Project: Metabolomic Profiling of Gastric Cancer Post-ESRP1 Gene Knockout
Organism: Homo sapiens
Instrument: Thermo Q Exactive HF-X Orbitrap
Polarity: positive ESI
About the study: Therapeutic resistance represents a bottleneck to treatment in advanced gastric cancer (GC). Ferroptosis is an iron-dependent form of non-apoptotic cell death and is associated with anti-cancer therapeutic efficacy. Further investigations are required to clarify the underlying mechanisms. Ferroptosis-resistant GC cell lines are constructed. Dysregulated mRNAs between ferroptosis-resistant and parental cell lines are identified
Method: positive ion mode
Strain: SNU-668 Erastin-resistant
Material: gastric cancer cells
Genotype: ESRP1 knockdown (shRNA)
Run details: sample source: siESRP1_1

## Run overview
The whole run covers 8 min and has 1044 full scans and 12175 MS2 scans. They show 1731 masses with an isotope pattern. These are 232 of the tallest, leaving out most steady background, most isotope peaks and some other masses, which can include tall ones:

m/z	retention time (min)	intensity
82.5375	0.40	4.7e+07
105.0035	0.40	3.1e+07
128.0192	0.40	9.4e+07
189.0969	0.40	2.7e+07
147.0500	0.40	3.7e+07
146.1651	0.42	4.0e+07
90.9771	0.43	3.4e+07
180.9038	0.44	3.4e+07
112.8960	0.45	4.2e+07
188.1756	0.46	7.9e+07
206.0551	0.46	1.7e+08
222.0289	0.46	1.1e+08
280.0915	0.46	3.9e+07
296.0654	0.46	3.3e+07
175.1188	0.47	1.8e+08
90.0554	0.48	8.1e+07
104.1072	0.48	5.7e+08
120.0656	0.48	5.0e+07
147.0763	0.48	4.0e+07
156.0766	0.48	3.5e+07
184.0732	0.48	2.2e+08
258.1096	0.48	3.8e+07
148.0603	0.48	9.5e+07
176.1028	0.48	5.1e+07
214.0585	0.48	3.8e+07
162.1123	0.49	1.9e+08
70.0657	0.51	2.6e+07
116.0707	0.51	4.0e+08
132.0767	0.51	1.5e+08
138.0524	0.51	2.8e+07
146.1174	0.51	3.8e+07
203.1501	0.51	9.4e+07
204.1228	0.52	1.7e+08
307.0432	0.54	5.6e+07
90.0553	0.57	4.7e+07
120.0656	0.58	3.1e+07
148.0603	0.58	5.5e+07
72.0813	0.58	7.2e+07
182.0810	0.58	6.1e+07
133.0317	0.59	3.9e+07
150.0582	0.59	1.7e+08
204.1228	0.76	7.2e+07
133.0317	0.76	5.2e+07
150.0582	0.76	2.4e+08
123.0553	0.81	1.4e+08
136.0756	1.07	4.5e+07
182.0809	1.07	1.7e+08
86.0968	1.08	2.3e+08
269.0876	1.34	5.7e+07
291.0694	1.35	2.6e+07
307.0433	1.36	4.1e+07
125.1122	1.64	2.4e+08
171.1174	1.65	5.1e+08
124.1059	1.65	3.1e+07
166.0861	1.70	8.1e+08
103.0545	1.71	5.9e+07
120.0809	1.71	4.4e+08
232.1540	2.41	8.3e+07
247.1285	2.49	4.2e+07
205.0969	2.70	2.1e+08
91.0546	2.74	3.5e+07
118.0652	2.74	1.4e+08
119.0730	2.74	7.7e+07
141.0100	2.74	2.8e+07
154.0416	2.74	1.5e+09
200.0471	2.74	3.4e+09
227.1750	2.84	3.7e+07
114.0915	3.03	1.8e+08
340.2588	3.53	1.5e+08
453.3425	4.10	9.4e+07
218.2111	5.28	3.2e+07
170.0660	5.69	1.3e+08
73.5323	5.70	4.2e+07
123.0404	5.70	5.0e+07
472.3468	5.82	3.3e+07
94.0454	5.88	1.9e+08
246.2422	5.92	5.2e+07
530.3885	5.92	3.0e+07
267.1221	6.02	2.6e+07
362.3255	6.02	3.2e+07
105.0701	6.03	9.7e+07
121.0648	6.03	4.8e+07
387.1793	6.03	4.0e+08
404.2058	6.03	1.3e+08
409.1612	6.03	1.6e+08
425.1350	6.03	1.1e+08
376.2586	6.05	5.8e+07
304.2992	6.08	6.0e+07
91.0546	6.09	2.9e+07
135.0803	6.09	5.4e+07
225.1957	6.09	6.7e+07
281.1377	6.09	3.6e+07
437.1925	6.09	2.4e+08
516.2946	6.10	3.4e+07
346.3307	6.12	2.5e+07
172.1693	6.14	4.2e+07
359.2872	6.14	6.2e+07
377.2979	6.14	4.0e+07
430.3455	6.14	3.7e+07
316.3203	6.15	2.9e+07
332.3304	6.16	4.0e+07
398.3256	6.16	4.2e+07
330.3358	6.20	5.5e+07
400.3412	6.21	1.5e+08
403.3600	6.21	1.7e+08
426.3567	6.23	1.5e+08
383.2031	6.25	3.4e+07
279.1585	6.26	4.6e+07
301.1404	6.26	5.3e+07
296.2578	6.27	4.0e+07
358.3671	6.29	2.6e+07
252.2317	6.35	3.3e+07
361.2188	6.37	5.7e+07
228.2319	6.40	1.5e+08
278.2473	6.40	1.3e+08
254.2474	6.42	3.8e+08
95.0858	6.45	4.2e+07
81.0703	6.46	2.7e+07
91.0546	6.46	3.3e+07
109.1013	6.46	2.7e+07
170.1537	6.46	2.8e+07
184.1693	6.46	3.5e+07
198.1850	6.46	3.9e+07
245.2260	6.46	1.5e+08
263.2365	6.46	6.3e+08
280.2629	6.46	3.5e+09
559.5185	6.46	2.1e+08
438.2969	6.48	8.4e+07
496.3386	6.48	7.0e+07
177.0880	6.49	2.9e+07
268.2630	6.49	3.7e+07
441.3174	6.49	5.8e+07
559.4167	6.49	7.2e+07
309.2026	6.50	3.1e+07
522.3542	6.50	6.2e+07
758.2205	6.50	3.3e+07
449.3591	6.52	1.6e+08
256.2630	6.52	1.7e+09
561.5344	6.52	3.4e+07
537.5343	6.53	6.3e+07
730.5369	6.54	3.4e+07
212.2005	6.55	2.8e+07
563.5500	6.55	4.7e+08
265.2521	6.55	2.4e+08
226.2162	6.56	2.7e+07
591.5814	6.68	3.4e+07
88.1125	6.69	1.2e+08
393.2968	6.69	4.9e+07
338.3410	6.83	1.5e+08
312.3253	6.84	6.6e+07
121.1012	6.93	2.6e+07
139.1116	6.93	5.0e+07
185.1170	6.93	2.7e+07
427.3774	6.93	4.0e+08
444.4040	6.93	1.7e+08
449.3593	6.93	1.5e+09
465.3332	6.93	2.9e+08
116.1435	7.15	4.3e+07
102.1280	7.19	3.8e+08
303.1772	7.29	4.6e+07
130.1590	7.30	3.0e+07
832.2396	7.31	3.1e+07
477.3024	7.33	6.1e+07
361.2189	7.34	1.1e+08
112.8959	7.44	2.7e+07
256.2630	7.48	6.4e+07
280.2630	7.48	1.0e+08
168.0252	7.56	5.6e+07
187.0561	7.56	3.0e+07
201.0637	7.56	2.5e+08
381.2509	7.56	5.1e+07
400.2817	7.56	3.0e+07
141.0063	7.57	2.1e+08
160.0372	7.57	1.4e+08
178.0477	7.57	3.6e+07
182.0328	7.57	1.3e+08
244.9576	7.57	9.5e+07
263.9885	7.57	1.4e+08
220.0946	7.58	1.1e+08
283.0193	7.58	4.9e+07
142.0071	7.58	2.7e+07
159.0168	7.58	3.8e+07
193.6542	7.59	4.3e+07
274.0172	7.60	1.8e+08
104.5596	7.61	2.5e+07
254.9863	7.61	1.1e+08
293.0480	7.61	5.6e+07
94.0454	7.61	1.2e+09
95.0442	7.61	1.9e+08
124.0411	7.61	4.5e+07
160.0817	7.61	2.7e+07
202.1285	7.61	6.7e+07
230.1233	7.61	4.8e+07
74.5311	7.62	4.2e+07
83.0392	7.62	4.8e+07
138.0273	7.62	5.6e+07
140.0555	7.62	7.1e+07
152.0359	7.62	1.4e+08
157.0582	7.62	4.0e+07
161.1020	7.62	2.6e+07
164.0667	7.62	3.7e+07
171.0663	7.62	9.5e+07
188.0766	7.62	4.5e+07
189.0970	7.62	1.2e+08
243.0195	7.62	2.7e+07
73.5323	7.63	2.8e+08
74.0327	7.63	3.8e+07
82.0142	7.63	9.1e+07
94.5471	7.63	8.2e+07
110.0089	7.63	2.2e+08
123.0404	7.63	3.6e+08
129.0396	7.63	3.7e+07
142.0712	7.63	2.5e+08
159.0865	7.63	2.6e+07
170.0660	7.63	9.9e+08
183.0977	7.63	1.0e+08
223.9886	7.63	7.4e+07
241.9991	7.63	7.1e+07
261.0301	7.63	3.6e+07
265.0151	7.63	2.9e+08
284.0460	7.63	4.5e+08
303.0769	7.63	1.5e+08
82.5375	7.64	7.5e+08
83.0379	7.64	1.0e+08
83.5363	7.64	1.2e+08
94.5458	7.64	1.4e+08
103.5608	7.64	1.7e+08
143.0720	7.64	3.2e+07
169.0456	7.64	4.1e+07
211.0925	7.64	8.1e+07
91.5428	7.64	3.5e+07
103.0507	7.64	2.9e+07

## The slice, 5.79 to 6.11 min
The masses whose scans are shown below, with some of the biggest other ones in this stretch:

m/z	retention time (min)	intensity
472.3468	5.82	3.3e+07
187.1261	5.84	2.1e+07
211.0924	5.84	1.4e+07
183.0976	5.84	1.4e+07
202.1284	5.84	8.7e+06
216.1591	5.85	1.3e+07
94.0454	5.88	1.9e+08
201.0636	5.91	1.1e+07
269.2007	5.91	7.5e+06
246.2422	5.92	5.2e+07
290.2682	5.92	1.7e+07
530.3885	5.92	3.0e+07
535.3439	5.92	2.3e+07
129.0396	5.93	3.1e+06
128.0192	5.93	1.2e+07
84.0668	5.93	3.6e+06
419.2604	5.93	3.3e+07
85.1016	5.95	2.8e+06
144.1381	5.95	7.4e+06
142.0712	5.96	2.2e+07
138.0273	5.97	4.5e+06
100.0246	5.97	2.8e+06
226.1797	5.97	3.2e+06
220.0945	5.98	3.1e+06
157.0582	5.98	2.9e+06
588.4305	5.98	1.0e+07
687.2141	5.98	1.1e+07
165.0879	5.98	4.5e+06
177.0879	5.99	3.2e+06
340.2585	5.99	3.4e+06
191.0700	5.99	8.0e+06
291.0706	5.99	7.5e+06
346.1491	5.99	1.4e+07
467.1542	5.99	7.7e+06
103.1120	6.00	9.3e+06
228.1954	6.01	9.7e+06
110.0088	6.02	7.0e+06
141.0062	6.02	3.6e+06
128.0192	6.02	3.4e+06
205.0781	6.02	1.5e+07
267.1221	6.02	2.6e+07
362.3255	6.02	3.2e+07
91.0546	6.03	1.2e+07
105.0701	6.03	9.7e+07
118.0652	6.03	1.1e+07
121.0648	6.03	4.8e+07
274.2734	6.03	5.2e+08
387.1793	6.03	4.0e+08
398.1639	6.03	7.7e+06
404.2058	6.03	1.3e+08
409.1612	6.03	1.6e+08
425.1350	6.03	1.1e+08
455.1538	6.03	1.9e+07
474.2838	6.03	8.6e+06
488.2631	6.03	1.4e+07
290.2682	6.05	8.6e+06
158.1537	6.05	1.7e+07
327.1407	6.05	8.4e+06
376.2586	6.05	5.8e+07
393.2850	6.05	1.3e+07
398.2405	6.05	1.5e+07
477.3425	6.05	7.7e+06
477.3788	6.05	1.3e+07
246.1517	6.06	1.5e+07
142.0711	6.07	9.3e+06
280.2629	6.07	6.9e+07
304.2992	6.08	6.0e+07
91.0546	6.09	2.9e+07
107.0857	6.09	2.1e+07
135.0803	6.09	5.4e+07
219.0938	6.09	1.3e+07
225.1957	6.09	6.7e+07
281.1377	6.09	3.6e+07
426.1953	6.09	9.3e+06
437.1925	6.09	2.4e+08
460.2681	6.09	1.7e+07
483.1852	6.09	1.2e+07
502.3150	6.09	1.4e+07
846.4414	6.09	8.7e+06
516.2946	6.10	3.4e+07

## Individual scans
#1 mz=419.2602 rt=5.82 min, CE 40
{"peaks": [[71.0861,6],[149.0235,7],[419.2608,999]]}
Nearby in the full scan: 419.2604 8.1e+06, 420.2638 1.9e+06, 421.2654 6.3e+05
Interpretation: Ion formula probably C19H40NaO8+. This ion alone may not settle the call.

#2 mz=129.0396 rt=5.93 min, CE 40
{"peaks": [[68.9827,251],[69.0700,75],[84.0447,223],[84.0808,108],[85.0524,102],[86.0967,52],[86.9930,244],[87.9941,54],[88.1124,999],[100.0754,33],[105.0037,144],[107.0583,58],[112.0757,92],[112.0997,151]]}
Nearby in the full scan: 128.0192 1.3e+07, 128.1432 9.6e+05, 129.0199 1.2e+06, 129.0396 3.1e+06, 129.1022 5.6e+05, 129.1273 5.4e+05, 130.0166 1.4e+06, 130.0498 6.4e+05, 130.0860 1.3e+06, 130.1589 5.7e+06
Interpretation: Reads as magnesium adduct ion (MgC4H9O3+). This scan alone may not settle the call. (p = 0.90) The spectrum may be mixed.

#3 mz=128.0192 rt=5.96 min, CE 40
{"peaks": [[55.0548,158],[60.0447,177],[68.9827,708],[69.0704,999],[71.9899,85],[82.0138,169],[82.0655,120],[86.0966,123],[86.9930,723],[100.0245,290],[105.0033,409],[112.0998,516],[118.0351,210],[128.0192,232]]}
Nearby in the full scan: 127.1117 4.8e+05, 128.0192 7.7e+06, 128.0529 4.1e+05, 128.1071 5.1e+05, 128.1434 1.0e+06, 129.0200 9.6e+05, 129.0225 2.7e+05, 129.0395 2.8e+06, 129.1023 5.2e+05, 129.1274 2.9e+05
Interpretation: Reads as magnesium adduct ion (MgC3H6NO3+). (p = 0.56)

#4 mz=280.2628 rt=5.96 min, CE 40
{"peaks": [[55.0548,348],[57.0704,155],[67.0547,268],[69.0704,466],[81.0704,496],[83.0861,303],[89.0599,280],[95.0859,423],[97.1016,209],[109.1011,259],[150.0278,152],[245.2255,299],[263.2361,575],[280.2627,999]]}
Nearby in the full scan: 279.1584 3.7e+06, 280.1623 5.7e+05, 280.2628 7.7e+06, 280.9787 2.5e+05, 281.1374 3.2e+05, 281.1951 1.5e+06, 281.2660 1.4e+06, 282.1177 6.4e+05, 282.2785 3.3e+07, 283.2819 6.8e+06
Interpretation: Tentatively the lipid FA 18:2 amide (C18H33NO, [M+H]+). (p = 0.65).
Fragment ions:
- 280.2627: C18H34NO+ precursor
- 263.2361: C18H31O+
- 109.1011: C8H13+
- 97.1016: C7H13+
- 95.0859: C7H11+
- 83.0861: C6H11+
- 81.0704: C6H9+
- 69.0704: C5H9+
- 67.0547: C5H7+
- 57.0704: C4H9+
- 55.0548: C4H7+

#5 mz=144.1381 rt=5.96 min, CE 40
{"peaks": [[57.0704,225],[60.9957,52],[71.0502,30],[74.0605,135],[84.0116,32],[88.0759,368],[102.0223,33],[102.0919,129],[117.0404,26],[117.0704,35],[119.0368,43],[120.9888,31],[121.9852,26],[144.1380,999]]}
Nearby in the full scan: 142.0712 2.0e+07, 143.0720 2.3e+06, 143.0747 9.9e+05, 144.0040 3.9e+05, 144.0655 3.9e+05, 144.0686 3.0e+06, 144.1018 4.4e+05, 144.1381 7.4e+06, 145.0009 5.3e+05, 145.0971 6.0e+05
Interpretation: Ion C8H18NO+, likely [M+H]+ of C8H17NO; structure open. This scan alone may not settle the call. (p = 0.92).
Fragment ions:
- 144.1380: C8H18NO+ precursor
- 102.0919: C5H12NO+
- 88.0759: C4H10NO+
- 74.0605: C3H8NO+
- 71.0502: C4H7O+
- 57.0704: C4H9+
Possible structures for C8H17NO [M+H]+ (probability):
- Octanamide, CCCCCCCC(N)=O: 40%
- other: 60%

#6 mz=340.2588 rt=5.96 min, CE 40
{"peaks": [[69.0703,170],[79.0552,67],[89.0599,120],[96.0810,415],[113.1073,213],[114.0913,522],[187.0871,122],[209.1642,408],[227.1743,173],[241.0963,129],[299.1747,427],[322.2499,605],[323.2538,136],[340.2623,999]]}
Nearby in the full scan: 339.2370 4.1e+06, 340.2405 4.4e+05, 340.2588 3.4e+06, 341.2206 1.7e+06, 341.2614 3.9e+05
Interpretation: Neutral losses: H2O to 322.2499. Fragments with one fitting formula: 114.0913 C6H12NO+, 113.1073 C6H13N2+, 96.0810 C6H10N+, 89.0599 C4H9O2+, 69.0703 C5H9+. Often a marker: 89.0599 (polyethylene glycol unit); isomers are possible. No confident formula. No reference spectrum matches.

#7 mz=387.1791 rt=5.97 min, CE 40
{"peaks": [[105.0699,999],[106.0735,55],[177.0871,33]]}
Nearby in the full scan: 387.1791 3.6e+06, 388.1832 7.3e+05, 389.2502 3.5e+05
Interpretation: [M+H]+ of C22H26O6; best candidate, uncertain: Cc1ccc(C2OC3COC(c4ccc(C)cc4)OC3C(C(O)CO)O2)cc1. (p = 0.59).
Fragment ions:
- 105.0699: C8H9+
Possible structures for C22H26O6 [M+H]+ (probability):
- Cc1ccc(C2OC3COC(c4ccc(C)cc4)OC3C(C(O)CO)O2)cc1: 59%
- other: 41%

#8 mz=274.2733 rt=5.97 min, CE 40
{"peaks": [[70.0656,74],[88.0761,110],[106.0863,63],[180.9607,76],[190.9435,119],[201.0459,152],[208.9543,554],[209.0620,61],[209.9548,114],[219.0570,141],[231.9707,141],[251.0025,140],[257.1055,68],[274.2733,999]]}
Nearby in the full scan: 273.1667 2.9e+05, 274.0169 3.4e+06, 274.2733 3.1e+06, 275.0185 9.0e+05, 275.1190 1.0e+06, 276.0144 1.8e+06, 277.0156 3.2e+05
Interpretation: Ion formula probably C16H36NO2+. Much of the strong signal is not assigned to this ion. The spectrum may be mixed.

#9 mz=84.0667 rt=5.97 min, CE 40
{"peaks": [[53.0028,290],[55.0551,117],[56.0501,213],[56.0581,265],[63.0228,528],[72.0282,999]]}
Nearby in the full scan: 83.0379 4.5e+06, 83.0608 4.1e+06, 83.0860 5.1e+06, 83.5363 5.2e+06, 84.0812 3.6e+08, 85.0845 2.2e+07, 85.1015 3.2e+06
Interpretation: No confident formula. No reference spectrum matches. The spectrum may be mixed.

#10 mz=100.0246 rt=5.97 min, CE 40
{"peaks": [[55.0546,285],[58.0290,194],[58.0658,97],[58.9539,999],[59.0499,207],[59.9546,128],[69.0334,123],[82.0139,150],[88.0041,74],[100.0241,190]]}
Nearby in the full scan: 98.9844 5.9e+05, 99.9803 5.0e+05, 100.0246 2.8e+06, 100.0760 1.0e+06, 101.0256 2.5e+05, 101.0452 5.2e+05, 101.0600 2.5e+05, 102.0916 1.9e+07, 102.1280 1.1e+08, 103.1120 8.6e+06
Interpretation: Neutral losses: H2O to 82.0139. No confident formula. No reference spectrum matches.

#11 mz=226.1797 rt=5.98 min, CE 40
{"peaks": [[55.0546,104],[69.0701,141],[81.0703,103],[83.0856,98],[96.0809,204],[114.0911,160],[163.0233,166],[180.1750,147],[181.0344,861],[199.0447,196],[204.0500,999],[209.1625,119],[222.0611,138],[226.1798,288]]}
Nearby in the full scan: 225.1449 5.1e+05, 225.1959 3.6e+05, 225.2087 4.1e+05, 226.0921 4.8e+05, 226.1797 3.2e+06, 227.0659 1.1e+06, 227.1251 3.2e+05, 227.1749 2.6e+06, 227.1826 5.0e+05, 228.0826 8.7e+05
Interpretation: The ion is C13H24NO2+. This ion alone may not settle the call. Much of the strong signal is not assigned to this ion.

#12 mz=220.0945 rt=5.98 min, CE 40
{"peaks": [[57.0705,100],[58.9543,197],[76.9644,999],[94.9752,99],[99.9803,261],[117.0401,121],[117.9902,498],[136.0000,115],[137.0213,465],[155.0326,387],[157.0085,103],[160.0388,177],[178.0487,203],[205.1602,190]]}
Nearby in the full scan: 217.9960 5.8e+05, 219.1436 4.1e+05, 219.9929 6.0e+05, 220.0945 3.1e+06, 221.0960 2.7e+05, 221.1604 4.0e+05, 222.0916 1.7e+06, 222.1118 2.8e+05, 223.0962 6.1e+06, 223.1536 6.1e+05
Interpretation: Neutral losses: C3H6 to 178.0487. Fragments with one fitting formula: 57.0705 C4H9+. No confident formula. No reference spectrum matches.

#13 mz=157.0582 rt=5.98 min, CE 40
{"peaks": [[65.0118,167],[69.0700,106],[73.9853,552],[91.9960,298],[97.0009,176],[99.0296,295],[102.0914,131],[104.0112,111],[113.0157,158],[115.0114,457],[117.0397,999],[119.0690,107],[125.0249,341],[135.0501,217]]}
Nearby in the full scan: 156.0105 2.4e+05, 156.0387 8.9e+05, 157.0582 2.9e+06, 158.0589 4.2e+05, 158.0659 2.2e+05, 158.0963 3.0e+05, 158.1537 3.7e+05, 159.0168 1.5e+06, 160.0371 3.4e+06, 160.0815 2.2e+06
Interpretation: Reads as magnesium adduct ion (MgC5H11NO3+). (p = 0.92)

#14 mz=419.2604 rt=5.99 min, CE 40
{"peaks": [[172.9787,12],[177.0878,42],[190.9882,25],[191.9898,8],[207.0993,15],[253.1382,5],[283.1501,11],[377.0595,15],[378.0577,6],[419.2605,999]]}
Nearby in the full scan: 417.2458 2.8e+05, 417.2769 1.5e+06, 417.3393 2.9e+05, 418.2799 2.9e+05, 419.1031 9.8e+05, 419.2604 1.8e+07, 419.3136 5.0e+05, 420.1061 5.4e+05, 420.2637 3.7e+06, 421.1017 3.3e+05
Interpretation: The ion is C19H40NaO8+. This ion alone may not settle the call.

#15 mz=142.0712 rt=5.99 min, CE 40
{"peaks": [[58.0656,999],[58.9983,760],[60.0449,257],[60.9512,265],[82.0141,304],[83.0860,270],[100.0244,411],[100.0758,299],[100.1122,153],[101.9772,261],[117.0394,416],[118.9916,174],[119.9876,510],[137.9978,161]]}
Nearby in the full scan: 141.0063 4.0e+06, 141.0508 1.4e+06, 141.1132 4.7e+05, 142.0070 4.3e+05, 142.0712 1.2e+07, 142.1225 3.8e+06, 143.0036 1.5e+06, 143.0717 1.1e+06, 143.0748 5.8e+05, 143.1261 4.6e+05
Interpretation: Neutral losses: C3H6 to 100.0244. No confident formula. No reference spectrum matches.

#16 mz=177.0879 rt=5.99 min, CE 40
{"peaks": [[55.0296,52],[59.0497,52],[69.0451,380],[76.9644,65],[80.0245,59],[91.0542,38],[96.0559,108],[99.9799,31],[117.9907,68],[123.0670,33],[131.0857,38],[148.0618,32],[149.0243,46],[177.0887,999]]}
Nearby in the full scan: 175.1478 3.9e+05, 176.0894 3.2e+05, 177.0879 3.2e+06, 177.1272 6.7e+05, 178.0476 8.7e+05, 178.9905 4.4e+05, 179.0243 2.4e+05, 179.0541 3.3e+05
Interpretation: Ion C7H9N6+, likely [M+H]+ of C7H8N6; structure open. This scan alone may not settle the call. (p = 0.74).
Fragment ions:
- 177.0887: C7H9N6+ precursor
- 148.0618: C6H6N5+
- 123.0670: C5H7N4+
- 96.0559: C4H6N3+
- 80.0245: C3H2N3+
- 69.0451: C3H5N2+
- 55.0296: C2H3N2+

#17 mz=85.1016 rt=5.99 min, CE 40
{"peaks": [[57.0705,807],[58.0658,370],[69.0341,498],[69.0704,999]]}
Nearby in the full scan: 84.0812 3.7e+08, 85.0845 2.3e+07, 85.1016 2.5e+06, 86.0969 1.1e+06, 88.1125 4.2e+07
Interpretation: Ion formula probably C6H13+. (p = 0.81) The spectrum may be mixed.
Fragment ions:
- 69.0704: C5H9+
- 57.0705: C4H9+

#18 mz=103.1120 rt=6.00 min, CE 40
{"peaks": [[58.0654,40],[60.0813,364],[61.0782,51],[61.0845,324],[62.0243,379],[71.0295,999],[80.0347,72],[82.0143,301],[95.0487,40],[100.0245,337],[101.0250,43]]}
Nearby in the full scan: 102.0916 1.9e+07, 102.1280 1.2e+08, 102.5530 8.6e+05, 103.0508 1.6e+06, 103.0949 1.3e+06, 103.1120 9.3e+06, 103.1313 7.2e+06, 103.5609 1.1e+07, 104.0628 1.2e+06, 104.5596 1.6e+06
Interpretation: Ion formula probably C6H15O+. This ion alone may not settle the call. Much of the strong signal is not assigned to this ion. The spectrum may be mixed.

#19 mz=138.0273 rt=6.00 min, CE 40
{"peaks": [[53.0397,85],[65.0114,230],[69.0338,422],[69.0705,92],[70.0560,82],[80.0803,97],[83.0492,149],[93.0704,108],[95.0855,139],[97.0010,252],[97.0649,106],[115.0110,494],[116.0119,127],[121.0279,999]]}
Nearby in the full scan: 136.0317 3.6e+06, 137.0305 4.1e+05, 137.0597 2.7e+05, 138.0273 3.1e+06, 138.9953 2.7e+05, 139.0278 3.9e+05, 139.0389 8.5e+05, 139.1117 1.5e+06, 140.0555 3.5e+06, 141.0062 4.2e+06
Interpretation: Reads as magnesium adduct ion (MgC4H6N2O2+). This scan alone may not settle the call. (p = 0.80)

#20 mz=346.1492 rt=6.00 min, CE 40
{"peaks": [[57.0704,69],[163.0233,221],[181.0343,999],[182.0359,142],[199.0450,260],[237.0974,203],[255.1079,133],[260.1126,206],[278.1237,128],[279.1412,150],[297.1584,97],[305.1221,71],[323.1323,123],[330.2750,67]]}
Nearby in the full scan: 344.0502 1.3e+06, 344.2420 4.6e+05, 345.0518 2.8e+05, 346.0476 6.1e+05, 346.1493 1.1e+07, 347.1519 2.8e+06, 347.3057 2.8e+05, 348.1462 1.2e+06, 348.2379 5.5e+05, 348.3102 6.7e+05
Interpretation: Candidate ion formulas, none certain: C15H24NO8+ 0.82. The first would be C15H20O8 as [M+NH4]+. Assuming C15H24NO8+: fragment formulas: 278.1237 C11H20NO7+, 260.1126 C11H18NO6+, 255.1079 C9H19O8+, 237.0974 C9H17O7+, 199.0450 C5H11O8+, 181.0343 C5H9O7+, 163.0233 C5H7O6+, 57.0704 C4H9+. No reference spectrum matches.

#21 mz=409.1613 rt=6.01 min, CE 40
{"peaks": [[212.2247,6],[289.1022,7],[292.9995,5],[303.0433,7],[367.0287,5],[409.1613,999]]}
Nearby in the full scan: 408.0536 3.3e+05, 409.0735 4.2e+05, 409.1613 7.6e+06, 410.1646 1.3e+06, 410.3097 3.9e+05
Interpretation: Comes out with scan 7, and together they fit one molecule, C22H26O6, as [M+H]+ there and [M+Na]+ here. So this ion is probably C22H26NaO6+.

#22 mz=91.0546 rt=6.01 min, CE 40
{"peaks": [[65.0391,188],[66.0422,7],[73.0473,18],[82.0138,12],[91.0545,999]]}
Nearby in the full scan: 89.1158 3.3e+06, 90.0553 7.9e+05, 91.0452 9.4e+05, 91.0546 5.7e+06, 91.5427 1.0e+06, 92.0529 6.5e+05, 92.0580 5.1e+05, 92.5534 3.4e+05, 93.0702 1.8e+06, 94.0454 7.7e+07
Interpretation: Ion formula probably C7H7+. (p = 0.85).
Fragment ions:
- 91.0545: C7H7+ precursor
- 65.0391: C5H5+

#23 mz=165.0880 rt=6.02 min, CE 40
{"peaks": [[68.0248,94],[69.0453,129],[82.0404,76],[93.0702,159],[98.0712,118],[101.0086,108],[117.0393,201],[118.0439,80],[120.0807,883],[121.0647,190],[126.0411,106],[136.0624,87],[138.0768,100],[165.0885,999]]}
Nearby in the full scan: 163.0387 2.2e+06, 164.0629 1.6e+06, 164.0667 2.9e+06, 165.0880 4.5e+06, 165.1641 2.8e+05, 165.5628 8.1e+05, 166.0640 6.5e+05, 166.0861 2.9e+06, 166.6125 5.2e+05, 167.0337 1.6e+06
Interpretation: Ion formula probably C6H9N6+. The call may need more than this one scan. Much of the strong signal is not assigned to this ion.

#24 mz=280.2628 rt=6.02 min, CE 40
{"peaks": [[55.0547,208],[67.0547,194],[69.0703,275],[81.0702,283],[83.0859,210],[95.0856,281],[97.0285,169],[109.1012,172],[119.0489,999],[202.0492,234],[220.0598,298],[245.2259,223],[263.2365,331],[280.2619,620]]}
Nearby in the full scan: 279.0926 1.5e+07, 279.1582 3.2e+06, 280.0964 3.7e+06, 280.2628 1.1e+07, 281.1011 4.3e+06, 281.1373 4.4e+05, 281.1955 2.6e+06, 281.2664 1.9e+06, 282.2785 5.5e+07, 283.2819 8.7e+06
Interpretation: Neutral losses: NH3 to 263.2365, H2O + NH3 to 245.2259. Candidate ion formulas, none certain: C18H34NO+ 0.84. The first would be C18H33NO as [M+H]+. Assuming C18H34NO+: assigned ions: 263.2365 C18H31O+, 245.2259 C18H29+, 109.1012 C8H13+, 95.0856 C7H11+, 83.0859 C6H11+, 81.0702 C6H9+, 69.0703 C5H9+, 67.0547 C5H7+, 55.0547 C4H7+. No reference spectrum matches.

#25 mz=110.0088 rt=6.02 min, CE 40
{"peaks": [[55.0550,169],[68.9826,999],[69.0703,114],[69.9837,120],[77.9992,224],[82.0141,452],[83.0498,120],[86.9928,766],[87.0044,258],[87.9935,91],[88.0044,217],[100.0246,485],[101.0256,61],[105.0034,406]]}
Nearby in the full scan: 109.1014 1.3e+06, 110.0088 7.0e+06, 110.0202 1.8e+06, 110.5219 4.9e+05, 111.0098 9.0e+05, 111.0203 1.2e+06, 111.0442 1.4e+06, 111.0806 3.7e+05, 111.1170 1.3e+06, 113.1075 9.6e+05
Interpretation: Reads as magnesium adduct ion (MgC3H4NO2+). (p = 0.96)

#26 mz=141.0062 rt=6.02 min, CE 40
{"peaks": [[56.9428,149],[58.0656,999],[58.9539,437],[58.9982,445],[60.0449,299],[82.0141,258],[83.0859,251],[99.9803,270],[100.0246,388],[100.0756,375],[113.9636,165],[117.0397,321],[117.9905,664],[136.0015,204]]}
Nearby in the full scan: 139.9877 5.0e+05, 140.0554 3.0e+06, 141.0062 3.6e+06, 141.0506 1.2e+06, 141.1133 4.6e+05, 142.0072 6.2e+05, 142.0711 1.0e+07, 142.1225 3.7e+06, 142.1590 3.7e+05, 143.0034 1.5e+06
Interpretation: Reads as magnesium adduct ion (MgC4H6N2Cl+). (p = 0.73)

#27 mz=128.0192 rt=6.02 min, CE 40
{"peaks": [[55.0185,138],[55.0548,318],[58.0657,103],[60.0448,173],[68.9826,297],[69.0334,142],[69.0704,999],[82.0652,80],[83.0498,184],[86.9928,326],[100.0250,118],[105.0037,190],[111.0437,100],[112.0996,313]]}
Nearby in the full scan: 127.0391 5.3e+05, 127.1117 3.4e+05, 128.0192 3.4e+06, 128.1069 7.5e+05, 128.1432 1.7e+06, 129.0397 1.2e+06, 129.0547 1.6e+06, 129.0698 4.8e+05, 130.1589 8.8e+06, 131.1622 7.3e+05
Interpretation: Reads as magnesium adduct ion (MgC3H6NO3+). (p = 0.56)

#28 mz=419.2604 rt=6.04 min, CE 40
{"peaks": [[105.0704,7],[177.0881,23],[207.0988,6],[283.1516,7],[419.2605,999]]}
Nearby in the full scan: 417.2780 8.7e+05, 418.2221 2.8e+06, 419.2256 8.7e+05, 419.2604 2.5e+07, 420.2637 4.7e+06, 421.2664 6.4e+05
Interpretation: Ion C19H40NaO8+, likely [M+Na]+ of C19H40O8; structure open. This ion alone may not settle the call. (p = 0.86).
Fragment ions:
- 419.2605: C19H40NaO8+ precursor
- 105.0704: C8H9+

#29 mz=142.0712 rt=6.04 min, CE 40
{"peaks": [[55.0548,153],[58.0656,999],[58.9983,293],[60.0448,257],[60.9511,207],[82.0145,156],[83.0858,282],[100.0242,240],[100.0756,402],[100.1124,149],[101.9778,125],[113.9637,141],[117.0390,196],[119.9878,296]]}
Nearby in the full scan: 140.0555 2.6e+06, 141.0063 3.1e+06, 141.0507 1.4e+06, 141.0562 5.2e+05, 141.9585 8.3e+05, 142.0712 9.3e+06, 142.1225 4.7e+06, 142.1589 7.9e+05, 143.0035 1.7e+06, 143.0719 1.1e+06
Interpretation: Neutral losses: C3H6 to 100.0242. No confident formula. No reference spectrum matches.

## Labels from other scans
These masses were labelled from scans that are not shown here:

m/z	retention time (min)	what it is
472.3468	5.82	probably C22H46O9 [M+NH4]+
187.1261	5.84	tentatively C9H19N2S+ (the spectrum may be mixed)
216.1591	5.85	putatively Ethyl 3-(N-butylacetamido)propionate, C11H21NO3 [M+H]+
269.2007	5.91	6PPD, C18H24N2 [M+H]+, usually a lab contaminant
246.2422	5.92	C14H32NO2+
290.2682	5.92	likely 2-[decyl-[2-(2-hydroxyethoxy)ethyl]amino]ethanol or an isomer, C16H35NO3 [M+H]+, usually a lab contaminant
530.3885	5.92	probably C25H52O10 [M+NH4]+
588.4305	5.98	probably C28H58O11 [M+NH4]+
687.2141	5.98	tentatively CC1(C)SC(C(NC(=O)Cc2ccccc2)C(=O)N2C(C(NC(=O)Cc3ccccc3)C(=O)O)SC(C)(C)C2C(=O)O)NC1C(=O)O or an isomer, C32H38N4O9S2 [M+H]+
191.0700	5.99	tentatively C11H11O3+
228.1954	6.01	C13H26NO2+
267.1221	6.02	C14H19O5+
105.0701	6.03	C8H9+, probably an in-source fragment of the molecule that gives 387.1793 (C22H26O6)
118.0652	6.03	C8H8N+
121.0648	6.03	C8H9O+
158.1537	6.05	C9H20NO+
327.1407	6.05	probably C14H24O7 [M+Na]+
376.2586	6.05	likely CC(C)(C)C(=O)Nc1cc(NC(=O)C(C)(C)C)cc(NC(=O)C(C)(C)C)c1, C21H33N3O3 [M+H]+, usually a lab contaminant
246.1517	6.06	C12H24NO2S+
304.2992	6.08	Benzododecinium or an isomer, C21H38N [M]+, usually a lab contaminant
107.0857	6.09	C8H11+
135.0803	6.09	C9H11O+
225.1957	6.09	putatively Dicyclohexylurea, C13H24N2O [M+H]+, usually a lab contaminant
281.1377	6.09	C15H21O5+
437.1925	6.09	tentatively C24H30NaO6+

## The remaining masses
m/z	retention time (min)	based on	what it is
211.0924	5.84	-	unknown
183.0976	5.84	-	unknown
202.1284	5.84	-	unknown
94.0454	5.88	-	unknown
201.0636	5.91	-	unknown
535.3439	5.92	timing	probably [M+Na]+ of the molecule that gives 530.3885 (C25H52O10)
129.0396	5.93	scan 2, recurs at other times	probably a magnesium adduct ion (perhaps background, or a peak's tail)
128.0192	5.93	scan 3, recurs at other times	probably a magnesium adduct ion (perhaps background, or a peak's tail)
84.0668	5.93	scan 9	unknown
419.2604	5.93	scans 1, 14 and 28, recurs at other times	probably C19H40O8 [M+Na]+ (perhaps background, or a peak's tail)
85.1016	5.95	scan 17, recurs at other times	tentatively C6H13+ (the spectrum may be mixed) (perhaps background, or a peak's tail)
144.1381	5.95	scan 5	probably C8H17NO [M+H]+
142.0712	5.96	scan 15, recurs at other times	unknown (perhaps background, or a peak's tail)
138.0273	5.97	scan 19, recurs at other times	probably a magnesium adduct ion (perhaps background, or a peak's tail)
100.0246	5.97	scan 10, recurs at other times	unknown (perhaps background, or a peak's tail)
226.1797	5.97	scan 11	probably C13H24NO2+ (the spectrum may be mixed)
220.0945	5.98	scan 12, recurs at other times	unknown (perhaps background, or a peak's tail)
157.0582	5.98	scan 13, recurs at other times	probably a magnesium adduct ion (perhaps background, or a peak's tail)
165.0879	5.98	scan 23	tentatively C6H9N6+ (the spectrum may be mixed)
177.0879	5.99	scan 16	probably C7H8N6 [M+H]+
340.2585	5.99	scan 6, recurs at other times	unknown (perhaps background, or a peak's tail)
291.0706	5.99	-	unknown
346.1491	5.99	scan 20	unknown
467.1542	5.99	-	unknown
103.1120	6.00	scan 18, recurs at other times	tentatively C6H15O+ (the spectrum may be mixed) (perhaps background, or a peak's tail)
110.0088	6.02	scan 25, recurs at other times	probably a magnesium adduct ion (perhaps background, or a peak's tail)
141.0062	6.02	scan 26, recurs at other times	probably a magnesium adduct ion (perhaps background, or a peak's tail)
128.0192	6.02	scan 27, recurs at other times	probably a magnesium adduct ion (perhaps background, or a peak's tail)
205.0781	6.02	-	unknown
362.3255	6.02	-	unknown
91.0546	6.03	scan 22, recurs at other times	tentatively C7H7+ (perhaps background, or a peak's tail)
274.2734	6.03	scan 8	tentatively C16H36NO2+ (the spectrum may be mixed)
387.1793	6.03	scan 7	tentatively Cc1ccc(C2OC3COC(c4ccc(C)cc4)OC3C(C(O)CO)O2)cc1, C22H26O6 [M+H]+
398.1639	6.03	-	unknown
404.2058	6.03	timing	probably [M+NH4]+ of the molecule that gives 387.1793 (C22H26O6)
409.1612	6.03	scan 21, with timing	probably [M+Na]+ of the molecule that gives 387.1793 (C22H26O6)
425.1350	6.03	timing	probably [M+K]+ of the molecule that gives 387.1793 (C22H26O6)
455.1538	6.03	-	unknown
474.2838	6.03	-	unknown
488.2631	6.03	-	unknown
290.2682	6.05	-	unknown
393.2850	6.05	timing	probably [M+NH4]+ of the molecule that gives 376.2586 (C21H33N3O3), usually a lab contaminant
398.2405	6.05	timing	probably [M+Na]+ of the molecule that gives 376.2586 (C21H33N3O3), usually a lab contaminant
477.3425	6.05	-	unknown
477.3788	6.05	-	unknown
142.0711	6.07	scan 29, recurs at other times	unknown (perhaps background, or a peak's tail)
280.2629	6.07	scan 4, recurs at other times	tentatively FA 18:2 amide, C18H33NO [M+H]+ (perhaps background, or a peak's tail)
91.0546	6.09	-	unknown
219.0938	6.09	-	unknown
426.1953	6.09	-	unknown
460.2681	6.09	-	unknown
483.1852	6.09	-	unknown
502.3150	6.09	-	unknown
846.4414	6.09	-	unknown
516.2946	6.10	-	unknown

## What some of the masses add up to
- At 5.92 min, 2 masses probably come from one molecule, C25H52O10: 530.3885 [M+NH4]+ and 535.3439 [M+Na]+.
- At 6.03 min, 5 masses probably come from one molecule, tentatively Cc1ccc(C2OC3COC(c4ccc(C)cc4)OC3C(C(O)CO)O2)cc1 (C22H26O6): 387.1793 [M+H]+, 409.1612 [M+Na]+, 404.2058 [M+NH4]+, 425.1350 [M+K]+ and 105.0701 fragment.
- At 6.05 min, 3 masses probably come from one molecule, likely CC(C)(C)C(=O)Nc1cc(NC(=O)C(C)(C)C)cc(NC(=O)C(C)(C)C)c1 (C21H33N3O3), usually a lab contaminant: 376.2586 [M+H]+, 398.2405 [M+Na]+ and 393.2850 [M+NH4]+.